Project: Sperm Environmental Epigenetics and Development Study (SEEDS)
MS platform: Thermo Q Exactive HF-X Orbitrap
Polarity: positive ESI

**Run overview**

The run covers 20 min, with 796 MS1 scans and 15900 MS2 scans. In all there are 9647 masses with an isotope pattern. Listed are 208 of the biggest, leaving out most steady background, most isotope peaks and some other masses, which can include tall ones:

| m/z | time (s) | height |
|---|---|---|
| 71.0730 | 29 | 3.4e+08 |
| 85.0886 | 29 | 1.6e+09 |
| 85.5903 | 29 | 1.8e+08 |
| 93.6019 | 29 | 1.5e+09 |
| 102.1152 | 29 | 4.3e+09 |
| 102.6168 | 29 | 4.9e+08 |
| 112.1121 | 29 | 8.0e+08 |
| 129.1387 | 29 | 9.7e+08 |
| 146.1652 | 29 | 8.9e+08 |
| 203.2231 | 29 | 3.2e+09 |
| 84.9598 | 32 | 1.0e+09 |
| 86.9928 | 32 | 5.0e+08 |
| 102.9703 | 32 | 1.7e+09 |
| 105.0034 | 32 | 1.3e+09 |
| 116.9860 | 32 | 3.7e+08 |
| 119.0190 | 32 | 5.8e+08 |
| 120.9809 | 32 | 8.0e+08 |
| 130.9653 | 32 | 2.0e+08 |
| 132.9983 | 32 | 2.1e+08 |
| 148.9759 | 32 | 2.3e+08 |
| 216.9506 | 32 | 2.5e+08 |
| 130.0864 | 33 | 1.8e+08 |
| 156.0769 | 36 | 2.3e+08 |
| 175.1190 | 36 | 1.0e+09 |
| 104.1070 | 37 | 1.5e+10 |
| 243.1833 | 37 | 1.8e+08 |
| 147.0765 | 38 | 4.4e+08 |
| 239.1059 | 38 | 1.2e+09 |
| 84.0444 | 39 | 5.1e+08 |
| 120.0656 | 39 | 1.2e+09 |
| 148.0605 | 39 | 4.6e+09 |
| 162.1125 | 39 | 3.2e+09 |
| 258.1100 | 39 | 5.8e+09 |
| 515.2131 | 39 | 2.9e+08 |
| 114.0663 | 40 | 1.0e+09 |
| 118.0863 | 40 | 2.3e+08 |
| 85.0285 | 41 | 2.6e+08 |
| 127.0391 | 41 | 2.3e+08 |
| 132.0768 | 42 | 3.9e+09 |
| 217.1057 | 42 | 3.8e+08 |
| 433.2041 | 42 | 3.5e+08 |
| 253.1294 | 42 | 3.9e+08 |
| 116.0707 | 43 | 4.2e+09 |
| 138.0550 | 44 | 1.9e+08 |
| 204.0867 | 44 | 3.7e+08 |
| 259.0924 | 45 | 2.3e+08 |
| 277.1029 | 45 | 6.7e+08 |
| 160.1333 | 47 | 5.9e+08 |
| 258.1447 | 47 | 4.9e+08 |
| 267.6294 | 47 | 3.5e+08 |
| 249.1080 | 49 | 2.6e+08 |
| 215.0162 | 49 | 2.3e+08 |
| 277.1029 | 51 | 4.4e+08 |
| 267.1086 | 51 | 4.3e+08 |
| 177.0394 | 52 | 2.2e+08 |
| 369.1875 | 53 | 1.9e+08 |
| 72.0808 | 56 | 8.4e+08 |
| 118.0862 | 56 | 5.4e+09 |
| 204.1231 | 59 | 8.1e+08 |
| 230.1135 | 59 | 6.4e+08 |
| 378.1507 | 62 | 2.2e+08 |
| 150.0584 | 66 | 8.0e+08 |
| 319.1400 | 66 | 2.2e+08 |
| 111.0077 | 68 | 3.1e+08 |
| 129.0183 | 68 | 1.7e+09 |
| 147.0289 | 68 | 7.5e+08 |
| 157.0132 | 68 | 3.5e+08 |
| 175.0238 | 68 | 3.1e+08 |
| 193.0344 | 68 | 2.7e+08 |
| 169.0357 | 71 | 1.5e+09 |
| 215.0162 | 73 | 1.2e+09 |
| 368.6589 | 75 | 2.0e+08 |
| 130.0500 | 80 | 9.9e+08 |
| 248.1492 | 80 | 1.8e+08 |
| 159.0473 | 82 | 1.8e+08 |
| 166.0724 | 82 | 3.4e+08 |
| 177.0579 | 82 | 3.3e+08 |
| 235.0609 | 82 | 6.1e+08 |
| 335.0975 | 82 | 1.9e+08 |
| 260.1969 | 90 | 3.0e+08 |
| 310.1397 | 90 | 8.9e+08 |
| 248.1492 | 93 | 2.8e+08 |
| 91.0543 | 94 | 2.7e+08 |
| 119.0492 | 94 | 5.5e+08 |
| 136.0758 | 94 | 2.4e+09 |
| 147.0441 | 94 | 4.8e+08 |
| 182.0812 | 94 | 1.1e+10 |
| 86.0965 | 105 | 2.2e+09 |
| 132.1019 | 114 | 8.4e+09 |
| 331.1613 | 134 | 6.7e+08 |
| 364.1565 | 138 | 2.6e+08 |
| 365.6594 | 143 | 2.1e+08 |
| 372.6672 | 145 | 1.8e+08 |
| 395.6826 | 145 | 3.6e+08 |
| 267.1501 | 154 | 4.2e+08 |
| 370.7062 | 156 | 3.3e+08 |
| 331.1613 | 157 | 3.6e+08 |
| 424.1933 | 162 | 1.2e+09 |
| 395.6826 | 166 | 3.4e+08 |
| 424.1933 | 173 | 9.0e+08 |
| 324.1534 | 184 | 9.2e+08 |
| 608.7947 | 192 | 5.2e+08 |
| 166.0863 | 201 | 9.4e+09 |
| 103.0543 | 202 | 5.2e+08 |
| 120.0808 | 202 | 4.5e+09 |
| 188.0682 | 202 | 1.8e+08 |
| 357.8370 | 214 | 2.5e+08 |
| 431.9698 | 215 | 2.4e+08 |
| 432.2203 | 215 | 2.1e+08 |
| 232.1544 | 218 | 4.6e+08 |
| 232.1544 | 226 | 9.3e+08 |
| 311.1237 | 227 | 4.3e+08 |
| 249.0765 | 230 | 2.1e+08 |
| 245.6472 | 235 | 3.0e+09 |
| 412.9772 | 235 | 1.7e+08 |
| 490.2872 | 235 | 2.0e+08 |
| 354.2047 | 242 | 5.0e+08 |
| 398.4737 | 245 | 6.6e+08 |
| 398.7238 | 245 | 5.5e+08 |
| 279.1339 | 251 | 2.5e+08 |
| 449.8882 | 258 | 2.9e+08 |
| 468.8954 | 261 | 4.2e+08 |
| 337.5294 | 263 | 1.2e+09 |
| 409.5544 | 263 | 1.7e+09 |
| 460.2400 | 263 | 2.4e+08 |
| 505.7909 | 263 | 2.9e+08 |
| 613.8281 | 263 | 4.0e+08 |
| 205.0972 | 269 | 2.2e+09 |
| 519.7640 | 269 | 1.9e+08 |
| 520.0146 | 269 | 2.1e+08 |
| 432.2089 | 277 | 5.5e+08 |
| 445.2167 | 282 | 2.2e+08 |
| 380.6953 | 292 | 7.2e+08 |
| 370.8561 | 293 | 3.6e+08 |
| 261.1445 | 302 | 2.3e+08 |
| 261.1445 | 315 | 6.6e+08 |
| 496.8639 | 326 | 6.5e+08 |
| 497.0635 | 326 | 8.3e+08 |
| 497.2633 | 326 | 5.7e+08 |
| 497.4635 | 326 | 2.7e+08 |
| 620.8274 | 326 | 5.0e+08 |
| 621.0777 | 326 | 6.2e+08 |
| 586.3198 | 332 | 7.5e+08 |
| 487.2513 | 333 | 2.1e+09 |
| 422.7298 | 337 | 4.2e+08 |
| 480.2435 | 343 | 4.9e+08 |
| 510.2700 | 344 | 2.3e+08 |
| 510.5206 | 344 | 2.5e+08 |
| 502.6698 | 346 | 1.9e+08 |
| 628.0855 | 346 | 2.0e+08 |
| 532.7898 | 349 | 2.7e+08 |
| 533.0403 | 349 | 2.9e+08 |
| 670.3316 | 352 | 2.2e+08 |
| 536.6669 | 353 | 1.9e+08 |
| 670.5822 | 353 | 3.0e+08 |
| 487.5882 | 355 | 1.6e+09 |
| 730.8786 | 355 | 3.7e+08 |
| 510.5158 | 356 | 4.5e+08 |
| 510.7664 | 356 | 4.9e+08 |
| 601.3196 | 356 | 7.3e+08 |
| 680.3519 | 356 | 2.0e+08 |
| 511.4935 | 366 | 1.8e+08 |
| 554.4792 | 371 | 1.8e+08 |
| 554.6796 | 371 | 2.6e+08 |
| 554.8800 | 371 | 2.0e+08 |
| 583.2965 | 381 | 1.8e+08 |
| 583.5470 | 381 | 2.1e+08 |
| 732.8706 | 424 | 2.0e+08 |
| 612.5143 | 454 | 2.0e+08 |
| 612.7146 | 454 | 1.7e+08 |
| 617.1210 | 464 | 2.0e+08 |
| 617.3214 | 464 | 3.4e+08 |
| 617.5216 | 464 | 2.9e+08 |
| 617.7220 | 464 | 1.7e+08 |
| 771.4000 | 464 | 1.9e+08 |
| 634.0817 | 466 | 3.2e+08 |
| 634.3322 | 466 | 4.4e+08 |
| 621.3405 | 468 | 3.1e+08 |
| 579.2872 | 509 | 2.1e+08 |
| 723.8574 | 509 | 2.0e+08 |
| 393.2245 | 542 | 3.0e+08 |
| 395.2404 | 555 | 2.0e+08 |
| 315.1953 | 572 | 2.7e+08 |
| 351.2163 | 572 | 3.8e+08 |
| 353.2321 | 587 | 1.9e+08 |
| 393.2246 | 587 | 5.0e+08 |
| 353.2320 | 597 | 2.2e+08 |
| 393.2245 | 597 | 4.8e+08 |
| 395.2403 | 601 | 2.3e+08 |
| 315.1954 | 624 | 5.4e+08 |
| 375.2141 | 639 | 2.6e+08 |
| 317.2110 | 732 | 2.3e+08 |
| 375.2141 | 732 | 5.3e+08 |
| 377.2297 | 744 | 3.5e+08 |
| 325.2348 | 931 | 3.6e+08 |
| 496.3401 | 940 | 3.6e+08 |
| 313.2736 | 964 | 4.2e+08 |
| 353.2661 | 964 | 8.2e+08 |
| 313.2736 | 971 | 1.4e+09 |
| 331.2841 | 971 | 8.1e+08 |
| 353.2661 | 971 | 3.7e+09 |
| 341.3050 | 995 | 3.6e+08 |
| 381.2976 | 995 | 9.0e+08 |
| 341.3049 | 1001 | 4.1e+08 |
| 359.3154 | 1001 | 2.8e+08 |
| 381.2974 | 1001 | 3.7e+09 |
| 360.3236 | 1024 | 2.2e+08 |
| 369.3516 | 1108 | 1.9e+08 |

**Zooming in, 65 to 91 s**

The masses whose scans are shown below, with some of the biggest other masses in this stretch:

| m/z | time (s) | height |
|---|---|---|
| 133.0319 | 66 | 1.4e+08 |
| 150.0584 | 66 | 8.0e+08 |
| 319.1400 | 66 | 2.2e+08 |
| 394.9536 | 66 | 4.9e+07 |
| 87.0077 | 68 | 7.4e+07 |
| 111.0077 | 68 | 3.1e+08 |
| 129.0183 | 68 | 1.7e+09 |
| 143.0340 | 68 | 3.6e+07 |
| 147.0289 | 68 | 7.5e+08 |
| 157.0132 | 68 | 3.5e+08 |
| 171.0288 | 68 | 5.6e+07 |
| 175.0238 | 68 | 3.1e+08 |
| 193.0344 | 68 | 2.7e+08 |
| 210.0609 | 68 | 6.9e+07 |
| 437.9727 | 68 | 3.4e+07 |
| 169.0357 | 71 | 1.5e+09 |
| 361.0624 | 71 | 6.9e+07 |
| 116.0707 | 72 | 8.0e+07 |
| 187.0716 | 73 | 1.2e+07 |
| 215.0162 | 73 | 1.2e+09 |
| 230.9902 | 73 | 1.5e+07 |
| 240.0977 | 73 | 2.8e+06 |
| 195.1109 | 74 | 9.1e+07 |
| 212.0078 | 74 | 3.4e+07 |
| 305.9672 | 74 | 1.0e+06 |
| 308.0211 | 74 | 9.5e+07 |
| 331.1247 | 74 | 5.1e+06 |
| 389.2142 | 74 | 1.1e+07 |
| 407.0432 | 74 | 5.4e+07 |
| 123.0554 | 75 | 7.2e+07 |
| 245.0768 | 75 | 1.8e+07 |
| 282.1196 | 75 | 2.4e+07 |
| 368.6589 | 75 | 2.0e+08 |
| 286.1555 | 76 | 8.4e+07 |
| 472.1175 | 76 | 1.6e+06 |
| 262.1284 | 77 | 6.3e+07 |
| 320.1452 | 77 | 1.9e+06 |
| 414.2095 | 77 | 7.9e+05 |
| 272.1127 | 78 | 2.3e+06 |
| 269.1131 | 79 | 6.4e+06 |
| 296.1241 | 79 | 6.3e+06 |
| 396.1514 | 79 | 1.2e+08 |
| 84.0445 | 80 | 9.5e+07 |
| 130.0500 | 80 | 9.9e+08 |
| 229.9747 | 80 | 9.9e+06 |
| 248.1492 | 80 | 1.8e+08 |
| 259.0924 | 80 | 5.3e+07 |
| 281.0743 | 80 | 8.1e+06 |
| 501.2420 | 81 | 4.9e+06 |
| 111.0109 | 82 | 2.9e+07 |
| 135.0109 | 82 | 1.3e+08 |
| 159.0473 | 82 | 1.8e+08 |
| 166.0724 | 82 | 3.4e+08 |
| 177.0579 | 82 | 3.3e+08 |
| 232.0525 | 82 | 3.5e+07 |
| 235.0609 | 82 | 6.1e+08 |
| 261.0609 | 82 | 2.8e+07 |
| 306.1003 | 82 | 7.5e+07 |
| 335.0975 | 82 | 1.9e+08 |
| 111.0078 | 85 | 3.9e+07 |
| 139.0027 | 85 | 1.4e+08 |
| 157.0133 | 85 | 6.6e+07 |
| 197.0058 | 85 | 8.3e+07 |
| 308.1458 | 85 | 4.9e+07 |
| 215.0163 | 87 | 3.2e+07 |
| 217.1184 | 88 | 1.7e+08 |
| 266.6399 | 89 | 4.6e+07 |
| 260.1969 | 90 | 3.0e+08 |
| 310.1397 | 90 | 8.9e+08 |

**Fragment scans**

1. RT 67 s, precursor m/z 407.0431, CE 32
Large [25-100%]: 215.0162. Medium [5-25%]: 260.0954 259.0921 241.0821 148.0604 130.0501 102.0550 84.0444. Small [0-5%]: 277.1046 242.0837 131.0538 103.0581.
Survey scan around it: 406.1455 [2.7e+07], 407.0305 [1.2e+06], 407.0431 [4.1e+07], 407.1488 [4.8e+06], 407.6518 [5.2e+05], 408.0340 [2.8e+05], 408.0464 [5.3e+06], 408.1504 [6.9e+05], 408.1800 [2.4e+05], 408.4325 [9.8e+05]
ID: C12H16NaO14+; most likely C6H8O7 as [2M+Na]+. No structure assigned. Another ion of the same compound would help confirm this. Confidence 0.73.
Fragment ions: 215.0162: C6H8NaO7+

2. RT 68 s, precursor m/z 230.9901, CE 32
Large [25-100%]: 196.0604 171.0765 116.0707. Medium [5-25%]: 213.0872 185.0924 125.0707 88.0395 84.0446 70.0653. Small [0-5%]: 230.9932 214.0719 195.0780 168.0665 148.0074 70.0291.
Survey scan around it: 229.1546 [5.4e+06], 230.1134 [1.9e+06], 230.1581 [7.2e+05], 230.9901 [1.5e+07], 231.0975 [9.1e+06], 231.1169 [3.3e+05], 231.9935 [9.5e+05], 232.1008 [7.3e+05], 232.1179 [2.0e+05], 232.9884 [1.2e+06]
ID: Appears at about the same time as scan 1, and the two masses fit one molecule, C6H8O7, as [2M+Na]+ there and [M+K]+ here. Without that clue: Unknown.

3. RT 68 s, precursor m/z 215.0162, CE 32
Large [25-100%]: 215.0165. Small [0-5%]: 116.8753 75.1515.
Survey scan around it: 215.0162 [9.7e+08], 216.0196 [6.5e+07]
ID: Elutes with scan 1, and the two masses fit one molecule, C6H8O7, as [2M+Na]+ there and [M+Na]+ here. So this ion is probably C6H8NaO7+.

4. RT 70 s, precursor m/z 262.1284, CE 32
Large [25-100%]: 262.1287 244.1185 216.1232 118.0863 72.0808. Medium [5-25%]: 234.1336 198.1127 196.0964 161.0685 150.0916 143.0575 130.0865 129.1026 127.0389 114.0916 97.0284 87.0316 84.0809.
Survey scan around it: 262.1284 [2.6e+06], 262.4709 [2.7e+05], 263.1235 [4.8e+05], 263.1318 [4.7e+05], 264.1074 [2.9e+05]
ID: Ion formula C11H20NO6+; adduct and structure open. Confidence 1.00. Class: Carboxylic acids and derivatives.
Fragment ions: 72.0808: C4H10N+ | 84.0809: C5H10N+ | 97.0284: C5H5O2+ | 114.0916: C6H12NO+ | 118.0863: C5H12NO2+ | 127.0389: C6H7O3+ | 130.0865: C6H12NO2+ | 150.0916: C9H12NO+ | 196.0964: C10H14NO3+ | 198.1127: C10H16NO3+ loss of CH2O2 + H2O | 216.1232: C10H18NO4+ loss of CH2O2 | 234.1336: C10H20NO5+ loss of CO | 244.1185: C11H18NO5+ loss of H2O | 262.1287: C11H20NO6+ precursor

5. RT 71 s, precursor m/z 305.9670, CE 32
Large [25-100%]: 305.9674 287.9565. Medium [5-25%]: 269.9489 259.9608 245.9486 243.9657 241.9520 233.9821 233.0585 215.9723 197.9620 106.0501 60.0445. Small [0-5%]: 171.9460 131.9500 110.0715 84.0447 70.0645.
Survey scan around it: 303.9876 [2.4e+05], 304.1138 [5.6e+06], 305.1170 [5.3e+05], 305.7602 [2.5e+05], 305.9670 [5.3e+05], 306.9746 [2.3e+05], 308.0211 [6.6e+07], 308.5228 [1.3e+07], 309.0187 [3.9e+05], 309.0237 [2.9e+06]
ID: Likely inorganic or metal-containing ion. Confidence 0.65.

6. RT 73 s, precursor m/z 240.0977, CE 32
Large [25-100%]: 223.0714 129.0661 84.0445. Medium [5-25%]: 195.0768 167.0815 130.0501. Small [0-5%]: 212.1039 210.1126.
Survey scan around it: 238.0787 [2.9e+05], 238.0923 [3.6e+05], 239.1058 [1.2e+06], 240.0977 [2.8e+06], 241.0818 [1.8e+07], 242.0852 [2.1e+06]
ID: Ion formula C10H14N3O4+; adduct and structure open. Confidence 0.99. Class: Carboxylic acids and derivatives.
Structure candidates for C10H13N3O4 [M+H]+, most likely first: N-(2,6-dioxopiperidin-3-yl)-5-oxopyrrolidine-2-carboxamide, O=C1CCC(NC(=O)C2CCC(=O)N2)C(=O)N1, p=22% | none of these, p=78%
Fragment ions: 84.0445: C4H6NO+ | 129.0661: C5H9N2O2+ | 130.0501: C5H8NO3+ | 167.0815: C8H11N2O2+ loss of C2H3NO2 | 195.0768: C9H11N2O3+ loss of CH3NO | 223.0714: C10H11N2O4+ loss of NH3

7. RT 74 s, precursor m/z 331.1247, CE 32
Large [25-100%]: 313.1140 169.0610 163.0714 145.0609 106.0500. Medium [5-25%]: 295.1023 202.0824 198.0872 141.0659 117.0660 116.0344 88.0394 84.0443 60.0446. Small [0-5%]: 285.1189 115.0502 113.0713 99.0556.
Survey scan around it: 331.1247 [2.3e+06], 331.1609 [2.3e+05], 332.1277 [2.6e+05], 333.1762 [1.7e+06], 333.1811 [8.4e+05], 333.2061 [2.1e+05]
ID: C12H19N4O7+; most likely C12H18N4O7 as [M+H]+. No structure assigned. Confidence 0.86. Class: Polypeptides.
Structure candidates, most likely first: O=C(CNC(=O)C1CCC(=O)N1)NCC(=O)NC(CO)C(=O)O as [M+H]+ (in silico), p=17% | NC(CCC(=O)O)C(=O)NCC(=O)NCC(=O)NC(CO)C(=O)O as [M+H-H2O]+ (in silico), p=3% | none of these, p=80%
Fragment ions: 60.0446: C2H6NO+ | 84.0443: C4H6NO+ | 88.0394: C3H6NO2+ | 106.0500: C3H8NO3+ | 116.0344: C4H6NO3+ | 117.0660: C4H9N2O2+ | 141.0659: C6H9N2O2+ | 145.0609: C5H9N2O3+ | 163.0714: C5H11N2O4+ | 169.0610: C7H9N2O3+ | 198.0872: C8H12N3O3+ | 202.0824: C7H12N3O4+ | 285.1189: C11H17N4O5+ loss of CH2O2 | 313.1140: C12H17N4O6+ loss of H2O

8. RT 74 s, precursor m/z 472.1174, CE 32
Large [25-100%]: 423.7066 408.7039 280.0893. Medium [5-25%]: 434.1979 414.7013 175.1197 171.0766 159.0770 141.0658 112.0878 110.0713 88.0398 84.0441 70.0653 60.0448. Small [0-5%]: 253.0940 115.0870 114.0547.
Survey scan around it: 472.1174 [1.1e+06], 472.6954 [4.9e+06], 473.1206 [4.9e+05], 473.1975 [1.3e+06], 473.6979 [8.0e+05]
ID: Low-mass fragments fit 171.0766 C7H11N2O3+, 159.0770 C6H11N2O3+, 141.0658 C6H9N2O2+, 110.0713 C5H8N3+, 88.0398 C3H6NO2+, 84.0441 C4H6NO+, 70.0653 C4H8N+, 60.0448 C2H6NO+. The spectrum may be mixed.

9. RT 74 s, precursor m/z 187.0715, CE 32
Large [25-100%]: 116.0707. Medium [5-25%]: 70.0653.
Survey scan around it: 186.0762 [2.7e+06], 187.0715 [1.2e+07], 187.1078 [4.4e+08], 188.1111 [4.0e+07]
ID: Ion formula C7H11N2O4+; adduct and structure open. Confidence 0.97.
Fragment ions: 70.0653: C4H8N+ | 116.0707: C5H10NO2+ loss of C2HNO2

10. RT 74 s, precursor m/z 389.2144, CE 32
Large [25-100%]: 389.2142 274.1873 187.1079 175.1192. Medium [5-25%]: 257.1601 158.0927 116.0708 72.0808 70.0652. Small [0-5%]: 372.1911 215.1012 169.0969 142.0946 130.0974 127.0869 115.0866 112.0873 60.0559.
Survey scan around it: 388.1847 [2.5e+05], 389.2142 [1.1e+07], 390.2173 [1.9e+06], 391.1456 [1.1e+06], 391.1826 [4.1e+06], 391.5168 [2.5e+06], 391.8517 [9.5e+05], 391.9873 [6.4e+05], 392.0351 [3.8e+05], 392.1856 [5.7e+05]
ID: C15H29N6O6+; most likely C15H28N6O6 as [M+H]+. No structure assigned. Confidence 1.00. Class: Polypeptides.
Structure candidates for C15H28N6O6 [M+H]+, most likely first: aspartylvalylarginine, CC(C)C(NC(=O)C(N)CC(=O)O)C(=O)NC(CCCN=C(N)N)C(=O)O, p=43% | none of these, p=57%
Fragment ions: 70.0652: C4H8N+ | 72.0808: C4H10N+ | 112.0873: C5H10N3+ | 115.0866: C5H11N2O+ | 116.0708: C5H10NO2+ | 127.0869: C6H11N2O+ | 158.0927: C6H12N3O2+ | 175.1192: C6H15N4O2+ | 187.1079: C8H15N2O3+ | 257.1601: C11H21N4O3+ | 274.1873: C11H24N5O3+ | 389.2142: C15H29N6O6+ precursor

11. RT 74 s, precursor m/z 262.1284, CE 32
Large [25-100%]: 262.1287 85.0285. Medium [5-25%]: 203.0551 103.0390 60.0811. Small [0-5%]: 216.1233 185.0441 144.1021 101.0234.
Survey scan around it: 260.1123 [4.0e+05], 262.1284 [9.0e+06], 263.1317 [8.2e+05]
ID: [M+H]+ of CAR 4:1;O2, C11H19NO6; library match, given at the level the spectrum supports. (acylcarnitine).
Fragment ions: 60.0811: C3H10N+ | 85.0285: C4H5O2+ | 101.0234: C4H5O3+ | 103.0390: C4H7O3+ | 144.1021: C7H14NO2+ | 185.0441: C8H9O5+ | 203.0551: C8H11O6+ loss of C3H9N | 262.1287: C11H20NO6+ precursor

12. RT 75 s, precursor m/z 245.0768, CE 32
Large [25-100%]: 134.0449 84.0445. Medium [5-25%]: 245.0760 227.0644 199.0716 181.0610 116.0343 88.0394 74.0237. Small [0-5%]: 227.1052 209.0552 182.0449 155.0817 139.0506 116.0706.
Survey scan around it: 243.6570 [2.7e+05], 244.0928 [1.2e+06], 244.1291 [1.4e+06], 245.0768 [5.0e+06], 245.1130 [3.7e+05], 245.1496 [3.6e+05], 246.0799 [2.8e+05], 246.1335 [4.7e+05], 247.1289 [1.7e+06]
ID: Ion formula C9H13N2O6+; adduct and structure open. Confidence 1.00.
Fragment ions: 74.0237: C2H4NO2+ | 84.0445: C4H6NO+ | 88.0394: C3H6NO2+ | 116.0343: C4H6NO3+ | 134.0449: C4H8NO4+ | 139.0506: C6H7N2O2+ | 181.0610: C8H9N2O3+ loss of CH2O2 + H2O | 182.0449: C8H8NO4+ loss of CH5NO2 | 199.0716: C8H11N2O4+ loss of CH2O2 | 245.0760: C9H13N2O6+ precursor

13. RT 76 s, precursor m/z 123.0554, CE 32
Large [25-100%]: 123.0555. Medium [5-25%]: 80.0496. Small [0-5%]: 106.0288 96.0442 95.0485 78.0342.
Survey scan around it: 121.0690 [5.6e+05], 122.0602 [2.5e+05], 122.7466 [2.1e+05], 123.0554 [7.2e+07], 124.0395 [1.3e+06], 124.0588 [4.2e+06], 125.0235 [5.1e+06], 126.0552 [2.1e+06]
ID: Ion formula C6H7N2O+; adduct and structure open. Confidence 1.00. Class: Pyridines and derivatives.
Fragment ions: 78.0342: C5H4N+ loss of CH3NO | 80.0496: C5H6N+ loss of HNCO | 96.0442: C5H6NO+ loss of HCN | 106.0288: C6H4NO+ loss of NH3 | 123.0555: C6H7N2O+ precursor

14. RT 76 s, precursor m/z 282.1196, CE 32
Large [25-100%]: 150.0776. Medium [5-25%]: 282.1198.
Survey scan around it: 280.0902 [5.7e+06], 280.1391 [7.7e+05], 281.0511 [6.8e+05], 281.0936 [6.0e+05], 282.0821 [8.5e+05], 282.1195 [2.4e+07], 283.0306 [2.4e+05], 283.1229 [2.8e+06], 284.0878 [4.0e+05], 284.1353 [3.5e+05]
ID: Ion formula C11H16N5O4+; adduct and structure open. Confidence 0.96.
Fragment ions: 150.0776: C6H8N5+ | 282.1198: C11H16N5O4+ precursor

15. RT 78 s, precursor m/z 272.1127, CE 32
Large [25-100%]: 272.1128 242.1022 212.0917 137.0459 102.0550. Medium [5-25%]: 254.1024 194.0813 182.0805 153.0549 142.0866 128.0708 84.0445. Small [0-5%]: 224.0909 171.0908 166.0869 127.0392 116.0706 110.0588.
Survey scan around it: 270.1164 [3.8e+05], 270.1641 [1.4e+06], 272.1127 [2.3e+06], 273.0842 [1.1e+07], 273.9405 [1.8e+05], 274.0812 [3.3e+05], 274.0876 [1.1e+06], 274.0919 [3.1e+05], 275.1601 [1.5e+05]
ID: Tentative composition C12H18NO6+. Confidence 0.80.
Fragment ions: 84.0445: C4H6NO+ | 102.0550: C4H8NO2+ | 116.0706: C5H10NO2+ | 127.0392: C6H7O3+ | 128.0708: C6H10NO2+ | 142.0866: C7H12NO2+ | 153.0549: C8H9O3+ | 166.0869: C9H12NO2+ | 182.0805: C9H12NO3+ loss of C3H6O3 | 194.0813: C10H12NO3+ loss of C2H6O3 | 212.0917: C10H14NO4+ loss of C2H4O2 | 242.1022: C11H16NO5+ loss of CH2O | 254.1024: C12H16NO5+ loss of H2O | 272.1128: C12H18NO6+ precursor

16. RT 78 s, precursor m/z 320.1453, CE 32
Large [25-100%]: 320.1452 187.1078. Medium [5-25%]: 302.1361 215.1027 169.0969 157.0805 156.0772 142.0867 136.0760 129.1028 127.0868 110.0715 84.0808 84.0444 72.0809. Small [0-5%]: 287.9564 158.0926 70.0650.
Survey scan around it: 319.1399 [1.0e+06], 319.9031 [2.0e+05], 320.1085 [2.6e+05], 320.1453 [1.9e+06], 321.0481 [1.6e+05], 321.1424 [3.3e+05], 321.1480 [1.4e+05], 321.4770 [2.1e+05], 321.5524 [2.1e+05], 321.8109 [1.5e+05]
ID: C12H22N3O7+; most likely C12H21N3O7 as [M+H]+. No structure assigned. Confidence 0.99. Class: Polypeptides.
Structure candidates for C12H21N3O7 [M+H]+, most likely first: Asp-Val-Ser, CC(C)C(NC(=O)C(N)CC(=O)O)C(=O)NC(CO)C(=O)O, p=49% | none of these, p=51%
Fragment ions: 70.0650: C4H8N+ | 72.0809: C4H10N+ | 84.0444: C4H6NO+ | 84.0808: C5H10N+ | 110.0715: C5H8N3+ | 127.0868: C6H11N2O+ | 129.1028: C6H13N2O+ | 136.0760: C8H10NO+ | 142.0867: C7H12NO2+ | 156.0772: C6H10N3O2+ | 158.0926: C6H12N3O2+ | 169.0969: C8H13N2O2+ | 187.1078: C8H15N2O3+ | 215.1027: C9H15N2O4+ | 302.1361: C12H20N3O6+ loss of H2O | 320.1452: C12H22N3O7+ precursor

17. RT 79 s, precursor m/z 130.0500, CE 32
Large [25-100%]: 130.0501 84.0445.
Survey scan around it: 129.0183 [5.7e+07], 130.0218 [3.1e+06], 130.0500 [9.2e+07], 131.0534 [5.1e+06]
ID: Ion formula C5H8NO3+; adduct and structure open. Possibly formed in the source. Confidence 1.00.
Fragment ions: 84.0445: C4H6NO+ loss of CH2O2 | 130.0501: C5H8NO3+ precursor

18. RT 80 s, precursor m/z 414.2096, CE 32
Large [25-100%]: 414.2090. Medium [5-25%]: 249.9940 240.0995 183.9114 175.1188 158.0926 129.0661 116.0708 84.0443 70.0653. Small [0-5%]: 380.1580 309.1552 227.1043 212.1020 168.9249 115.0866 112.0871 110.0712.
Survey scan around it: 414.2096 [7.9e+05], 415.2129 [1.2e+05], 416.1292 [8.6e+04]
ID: [M+H]+ of C16H27N7O6; a weak lead is NC(=O)CCC(NC(=O)C1CCC(=O)N1)C(=O)NC(CCCN=C(N)N)C(=O)O or something close to it. Confidence 0.67.
Fragment ions: 70.0653: C4H8N+ | 84.0443: C4H6NO+ | 110.0712: C5H8N3+ | 112.0871: C5H10N3+ | 115.0866: C5H11N2O+ | 116.0708: C5H10NO2+ | 129.0661: C5H9N2O2+ | 158.0926: C6H12N3O2+ | 175.1188: C6H15N4O2+ | 212.1020: C7H12N6O2+• | 227.1043: C11H11N6+ | 309.1552: C14H21N4O4+ | 414.2090: C16H28N7O6+ precursor

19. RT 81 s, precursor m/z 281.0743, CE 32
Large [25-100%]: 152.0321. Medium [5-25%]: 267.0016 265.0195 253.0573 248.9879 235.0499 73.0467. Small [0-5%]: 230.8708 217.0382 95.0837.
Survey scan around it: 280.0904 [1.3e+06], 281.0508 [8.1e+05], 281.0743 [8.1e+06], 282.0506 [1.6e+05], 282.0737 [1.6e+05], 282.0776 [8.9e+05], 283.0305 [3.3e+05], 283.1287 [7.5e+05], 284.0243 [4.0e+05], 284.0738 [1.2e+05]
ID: Elutes with scan 17, and together they fit one molecule, C5H7NO3, as [M+H]+ there and [2M+Na]+ here. So this ion is probably C10H14N2NaO6+.
Fragment ions: 152.0321: C5H7NNaO3+

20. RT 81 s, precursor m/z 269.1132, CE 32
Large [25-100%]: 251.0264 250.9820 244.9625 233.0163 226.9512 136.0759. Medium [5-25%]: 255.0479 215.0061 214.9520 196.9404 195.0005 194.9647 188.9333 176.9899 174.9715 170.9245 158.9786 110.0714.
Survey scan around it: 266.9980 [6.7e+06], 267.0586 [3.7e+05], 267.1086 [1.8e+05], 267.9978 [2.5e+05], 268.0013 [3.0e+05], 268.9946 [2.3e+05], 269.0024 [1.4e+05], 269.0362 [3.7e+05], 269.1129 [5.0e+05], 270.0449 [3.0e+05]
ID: C12H17N2O5+; most likely C12H16N2O5 as [M+H]+. No structure assigned. Much of the strong signal is not assigned to this ion. The spectrum may be mixed.

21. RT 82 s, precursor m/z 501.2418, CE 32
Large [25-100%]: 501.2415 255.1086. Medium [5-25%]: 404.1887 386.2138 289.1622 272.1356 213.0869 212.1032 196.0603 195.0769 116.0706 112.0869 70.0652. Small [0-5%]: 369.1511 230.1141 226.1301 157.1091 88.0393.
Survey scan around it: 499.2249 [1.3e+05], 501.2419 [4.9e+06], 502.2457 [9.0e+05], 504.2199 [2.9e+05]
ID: C19H33N8O8+; most likely C19H32N8O8 as [M+H]+. No structure assigned. Confidence 1.00. Class: Polypeptides.
Structure candidates for C19H32N8O8 [M+H]+, most likely first: N=C(N)NCCCC(NC(=O)C(N)CC(=O)O)C(=O)NC(CC(N)=O)C(=O)N1CCCC1C(=O)O (in silico), p=21% | none of these, p=79%
Fragment ions: 70.0652: C4H8N+ | 88.0393: C3H6NO2+ | 112.0869: C5H10N3+ | 116.0706: C5H10NO2+ | 157.1091: C6H13N4O+ | 195.0769: C9H11N2O3+ | 196.0603: C9H10NO4+ | 212.1032: C9H14N3O3+ | 213.0869: C9H13N2O4+ | 226.1301: C9H16N5O2+ | 272.1356: C10H18N5O4+ | 289.1622: C10H21N6O4+ | 369.1511: C14H21N6O6+ | 386.2138: C15H28N7O5+ | 404.1887: C14H26N7O7+ loss of C5H7NO | 501.2415: C19H33N8O8+ precursor

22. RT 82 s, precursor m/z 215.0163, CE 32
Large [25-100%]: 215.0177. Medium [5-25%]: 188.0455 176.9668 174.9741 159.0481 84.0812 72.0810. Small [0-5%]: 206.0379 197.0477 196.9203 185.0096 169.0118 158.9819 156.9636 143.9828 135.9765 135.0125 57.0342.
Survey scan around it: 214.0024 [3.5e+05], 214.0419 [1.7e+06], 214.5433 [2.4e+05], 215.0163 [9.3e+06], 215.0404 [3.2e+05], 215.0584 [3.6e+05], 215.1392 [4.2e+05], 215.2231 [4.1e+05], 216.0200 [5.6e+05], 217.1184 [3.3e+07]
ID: This mass peaks at the same time as that of scan 1, and the two masses fit one molecule, C6H8O7, as [2M+Na]+ there and [M+Na]+ here. Going by this scan only: Neutral losses: CH2O2 to 169.0118.

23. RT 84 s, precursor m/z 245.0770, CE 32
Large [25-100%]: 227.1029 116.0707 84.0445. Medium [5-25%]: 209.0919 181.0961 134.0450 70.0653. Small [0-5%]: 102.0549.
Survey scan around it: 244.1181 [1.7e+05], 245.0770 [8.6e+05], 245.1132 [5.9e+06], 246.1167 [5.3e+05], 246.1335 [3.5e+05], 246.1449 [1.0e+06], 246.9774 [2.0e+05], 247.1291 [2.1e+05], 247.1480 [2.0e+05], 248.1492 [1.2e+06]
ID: C9H13N2O6+; most likely C9H12N2O6 as [M+H]+. No structure assigned. Confidence 0.78. The spectrum may be mixed.
Structure candidates, most likely first: NC(CCC(=O)O)C(=O)NC(CC(=O)O)C(=O)O as [M+H-H2O]+, p=18% | PyroGlu-Asp, O=C(O)CC(NC(=O)C1CCC(=O)N1)C(=O)O as [M+H]+, p=13% | none of these, p=69%
Fragment ions: 70.0653: C4H8N+ | 84.0445: C4H6NO+ | 102.0549: C4H8NO2+ | 116.0707: C5H10NO2+ | 134.0450: C4H8NO4+

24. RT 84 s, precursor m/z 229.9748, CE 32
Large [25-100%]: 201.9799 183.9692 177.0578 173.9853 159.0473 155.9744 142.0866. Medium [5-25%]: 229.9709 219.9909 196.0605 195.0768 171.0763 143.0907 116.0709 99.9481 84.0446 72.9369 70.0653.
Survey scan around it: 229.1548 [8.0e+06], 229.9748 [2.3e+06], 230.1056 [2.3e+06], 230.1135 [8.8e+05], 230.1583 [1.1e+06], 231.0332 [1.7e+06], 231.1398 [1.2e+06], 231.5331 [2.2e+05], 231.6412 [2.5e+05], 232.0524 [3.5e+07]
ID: Likely iron adduct ion: FeC6H8NO5+. Confidence 0.86. The spectrum may be mixed.

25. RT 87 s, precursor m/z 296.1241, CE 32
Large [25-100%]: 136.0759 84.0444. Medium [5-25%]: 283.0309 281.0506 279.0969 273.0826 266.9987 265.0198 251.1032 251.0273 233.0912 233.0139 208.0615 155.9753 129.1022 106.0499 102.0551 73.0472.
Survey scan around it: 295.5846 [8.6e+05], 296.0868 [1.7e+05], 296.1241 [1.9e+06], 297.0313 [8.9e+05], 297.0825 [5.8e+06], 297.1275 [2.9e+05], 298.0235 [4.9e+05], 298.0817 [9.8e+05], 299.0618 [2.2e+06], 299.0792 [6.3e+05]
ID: C13H18N3O5+; most likely C13H17N3O5 as [M+H]+. No structure assigned. Confidence 0.81.
Fragment ions: 84.0444: C4H6NO+ | 102.0551: C4H8NO2+ | 106.0499: C3H8NO3+ | 129.1022: C6H13N2O+ | 136.0759: C8H10NO+ | 208.0615: C10H10NO4+ loss of C3H8N2O | 251.1032: C12H15N2O4+ loss of CH3NO | 279.0969: C13H15N2O5+ loss of NH3

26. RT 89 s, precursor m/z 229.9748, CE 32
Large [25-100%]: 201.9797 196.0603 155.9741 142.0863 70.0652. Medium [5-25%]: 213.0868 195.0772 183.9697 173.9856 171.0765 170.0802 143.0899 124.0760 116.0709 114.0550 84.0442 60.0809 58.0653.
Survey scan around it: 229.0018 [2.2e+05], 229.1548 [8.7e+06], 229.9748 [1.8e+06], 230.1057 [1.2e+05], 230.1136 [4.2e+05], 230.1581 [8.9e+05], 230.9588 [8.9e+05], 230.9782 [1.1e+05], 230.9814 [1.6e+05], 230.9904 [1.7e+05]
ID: Likely iron adduct ion: FeC6H8NO5+. Confidence 0.86.

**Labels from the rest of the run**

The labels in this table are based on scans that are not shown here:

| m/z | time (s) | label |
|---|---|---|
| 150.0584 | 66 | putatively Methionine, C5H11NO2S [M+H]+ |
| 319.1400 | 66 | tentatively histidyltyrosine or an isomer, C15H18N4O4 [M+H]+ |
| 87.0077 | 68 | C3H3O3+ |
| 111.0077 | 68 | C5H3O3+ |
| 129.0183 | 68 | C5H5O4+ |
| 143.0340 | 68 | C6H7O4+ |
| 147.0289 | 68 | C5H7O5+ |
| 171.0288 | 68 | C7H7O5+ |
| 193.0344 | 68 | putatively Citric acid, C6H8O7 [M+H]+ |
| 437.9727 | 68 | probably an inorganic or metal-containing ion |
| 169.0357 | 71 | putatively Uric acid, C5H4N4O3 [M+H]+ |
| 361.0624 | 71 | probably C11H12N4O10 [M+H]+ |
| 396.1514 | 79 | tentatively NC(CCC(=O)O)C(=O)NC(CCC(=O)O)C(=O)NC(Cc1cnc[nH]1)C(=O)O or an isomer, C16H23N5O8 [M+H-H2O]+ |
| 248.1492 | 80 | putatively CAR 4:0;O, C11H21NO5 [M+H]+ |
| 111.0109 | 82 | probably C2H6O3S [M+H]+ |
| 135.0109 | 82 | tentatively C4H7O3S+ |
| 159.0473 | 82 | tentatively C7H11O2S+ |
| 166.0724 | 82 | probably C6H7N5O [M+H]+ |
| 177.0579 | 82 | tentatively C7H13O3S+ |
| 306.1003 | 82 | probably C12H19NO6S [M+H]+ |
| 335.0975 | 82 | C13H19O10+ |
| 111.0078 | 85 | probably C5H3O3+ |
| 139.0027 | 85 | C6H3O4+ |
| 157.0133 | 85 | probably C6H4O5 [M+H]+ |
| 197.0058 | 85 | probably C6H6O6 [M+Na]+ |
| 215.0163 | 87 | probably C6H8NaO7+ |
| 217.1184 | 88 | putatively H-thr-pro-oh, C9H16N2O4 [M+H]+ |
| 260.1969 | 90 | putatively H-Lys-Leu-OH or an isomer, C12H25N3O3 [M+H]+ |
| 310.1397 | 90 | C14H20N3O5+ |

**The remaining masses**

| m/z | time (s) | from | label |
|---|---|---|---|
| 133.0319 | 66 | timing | probably [M+H-NH3]+ of the molecule that gives 150.0584 (putatively Methionine) |
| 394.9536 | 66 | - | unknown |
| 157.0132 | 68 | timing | probably [M+H-2H2O]+ of the molecule that gives 193.0344 (putatively Citric acid) |
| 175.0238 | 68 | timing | probably [M+H-H2O]+ of the molecule that gives 193.0344 (putatively Citric acid) |
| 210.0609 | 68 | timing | probably [M+NH4]+ of the molecule that gives 193.0344 (putatively Citric acid) |
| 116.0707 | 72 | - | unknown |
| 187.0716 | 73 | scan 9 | C7H11N2O4+ |
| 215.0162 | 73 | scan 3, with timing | probably [M+Na]+ of the molecule that gives 407.0432 (C6H8O7) |
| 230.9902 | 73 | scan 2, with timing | probably [M+K]+ of the molecule that gives 407.0432 (C6H8O7) |
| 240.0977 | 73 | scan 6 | C10H14N3O4+ |
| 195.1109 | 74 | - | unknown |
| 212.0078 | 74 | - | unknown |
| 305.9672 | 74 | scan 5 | probably an inorganic or metal-containing ion |
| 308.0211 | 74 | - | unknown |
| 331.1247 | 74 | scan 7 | probably C12H18N4O7 [M+H]+ |
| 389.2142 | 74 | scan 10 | probably C15H28N6O6 [M+H]+ |
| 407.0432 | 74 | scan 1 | probably C6H8O7 [2M+Na]+ |
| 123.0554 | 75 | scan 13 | C6H7N2O+ |
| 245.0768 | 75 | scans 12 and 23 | probably C9H12N2O6 [M+H]+ (the spectrum may be mixed) |
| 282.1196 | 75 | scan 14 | C11H16N5O4+ |
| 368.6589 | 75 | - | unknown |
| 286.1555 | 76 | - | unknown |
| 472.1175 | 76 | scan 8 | unknown |
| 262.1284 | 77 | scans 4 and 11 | putatively CAR 4:1;O2, C11H19NO6 [M+H]+ |
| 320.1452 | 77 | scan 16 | probably C12H21N3O7 [M+H]+ |
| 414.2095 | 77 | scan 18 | tentatively NC(=O)CCC(NC(=O)C1CCC(=O)N1)C(=O)NC(CCCN=C(N)N)C(=O)O or an isomer, C16H27N7O6 [M+H]+ |
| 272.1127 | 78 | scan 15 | tentatively C12H18NO6+ |
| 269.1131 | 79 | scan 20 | probably C12H16N2O5 [M+H]+ (the spectrum may be mixed) |
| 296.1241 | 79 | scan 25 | probably C13H17N3O5 [M+H]+ |
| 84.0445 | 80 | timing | probably an in-source fragment of the molecule that gives 130.0500 (C5H7NO3) |
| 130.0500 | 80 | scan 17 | C5H8NO3+, which with 259.0924, 281.0743 and 84.0445 fits [M+H]+ of C5H7NO3 |
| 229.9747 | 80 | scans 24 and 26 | probably an iron adduct ion |
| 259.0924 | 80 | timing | probably [2M+H]+ of the molecule that gives 130.0500 (C5H7NO3) |
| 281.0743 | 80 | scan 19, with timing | probably [2M+Na]+ of the molecule that gives 130.0500 (C5H7NO3) |
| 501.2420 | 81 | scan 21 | probably C19H32N8O8 [M+H]+ |
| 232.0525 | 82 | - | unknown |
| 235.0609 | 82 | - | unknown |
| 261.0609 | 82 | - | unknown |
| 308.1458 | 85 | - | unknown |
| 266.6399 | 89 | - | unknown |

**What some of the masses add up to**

- At 66 s, 2 masses probably come from one molecule, putatively Methionine (C5H11NO2S): 150.0584 [M+H]+ and 133.0319 [M+H-NH3]+.
- At 68 s, 4 masses probably come from one molecule, putatively Citric acid (C6H8O7): 193.0344 [M+H]+, 210.0609 [M+NH4]+, 175.0238 [M+H-H2O]+ and 157.0132 [M+H-2H2O]+.
- At 74 s, 3 masses probably come from one molecule, C6H8O7: 407.0432 [2M+Na]+, 215.0162 [M+Na]+ and 230.9902 [M+K]+.
- At 80 s, 4 masses probably come from one molecule, C5H7NO3: 130.0500 [M+H]+, 259.0924 [2M+H]+, 281.0743 [2M+Na]+ and 84.0445 fragment.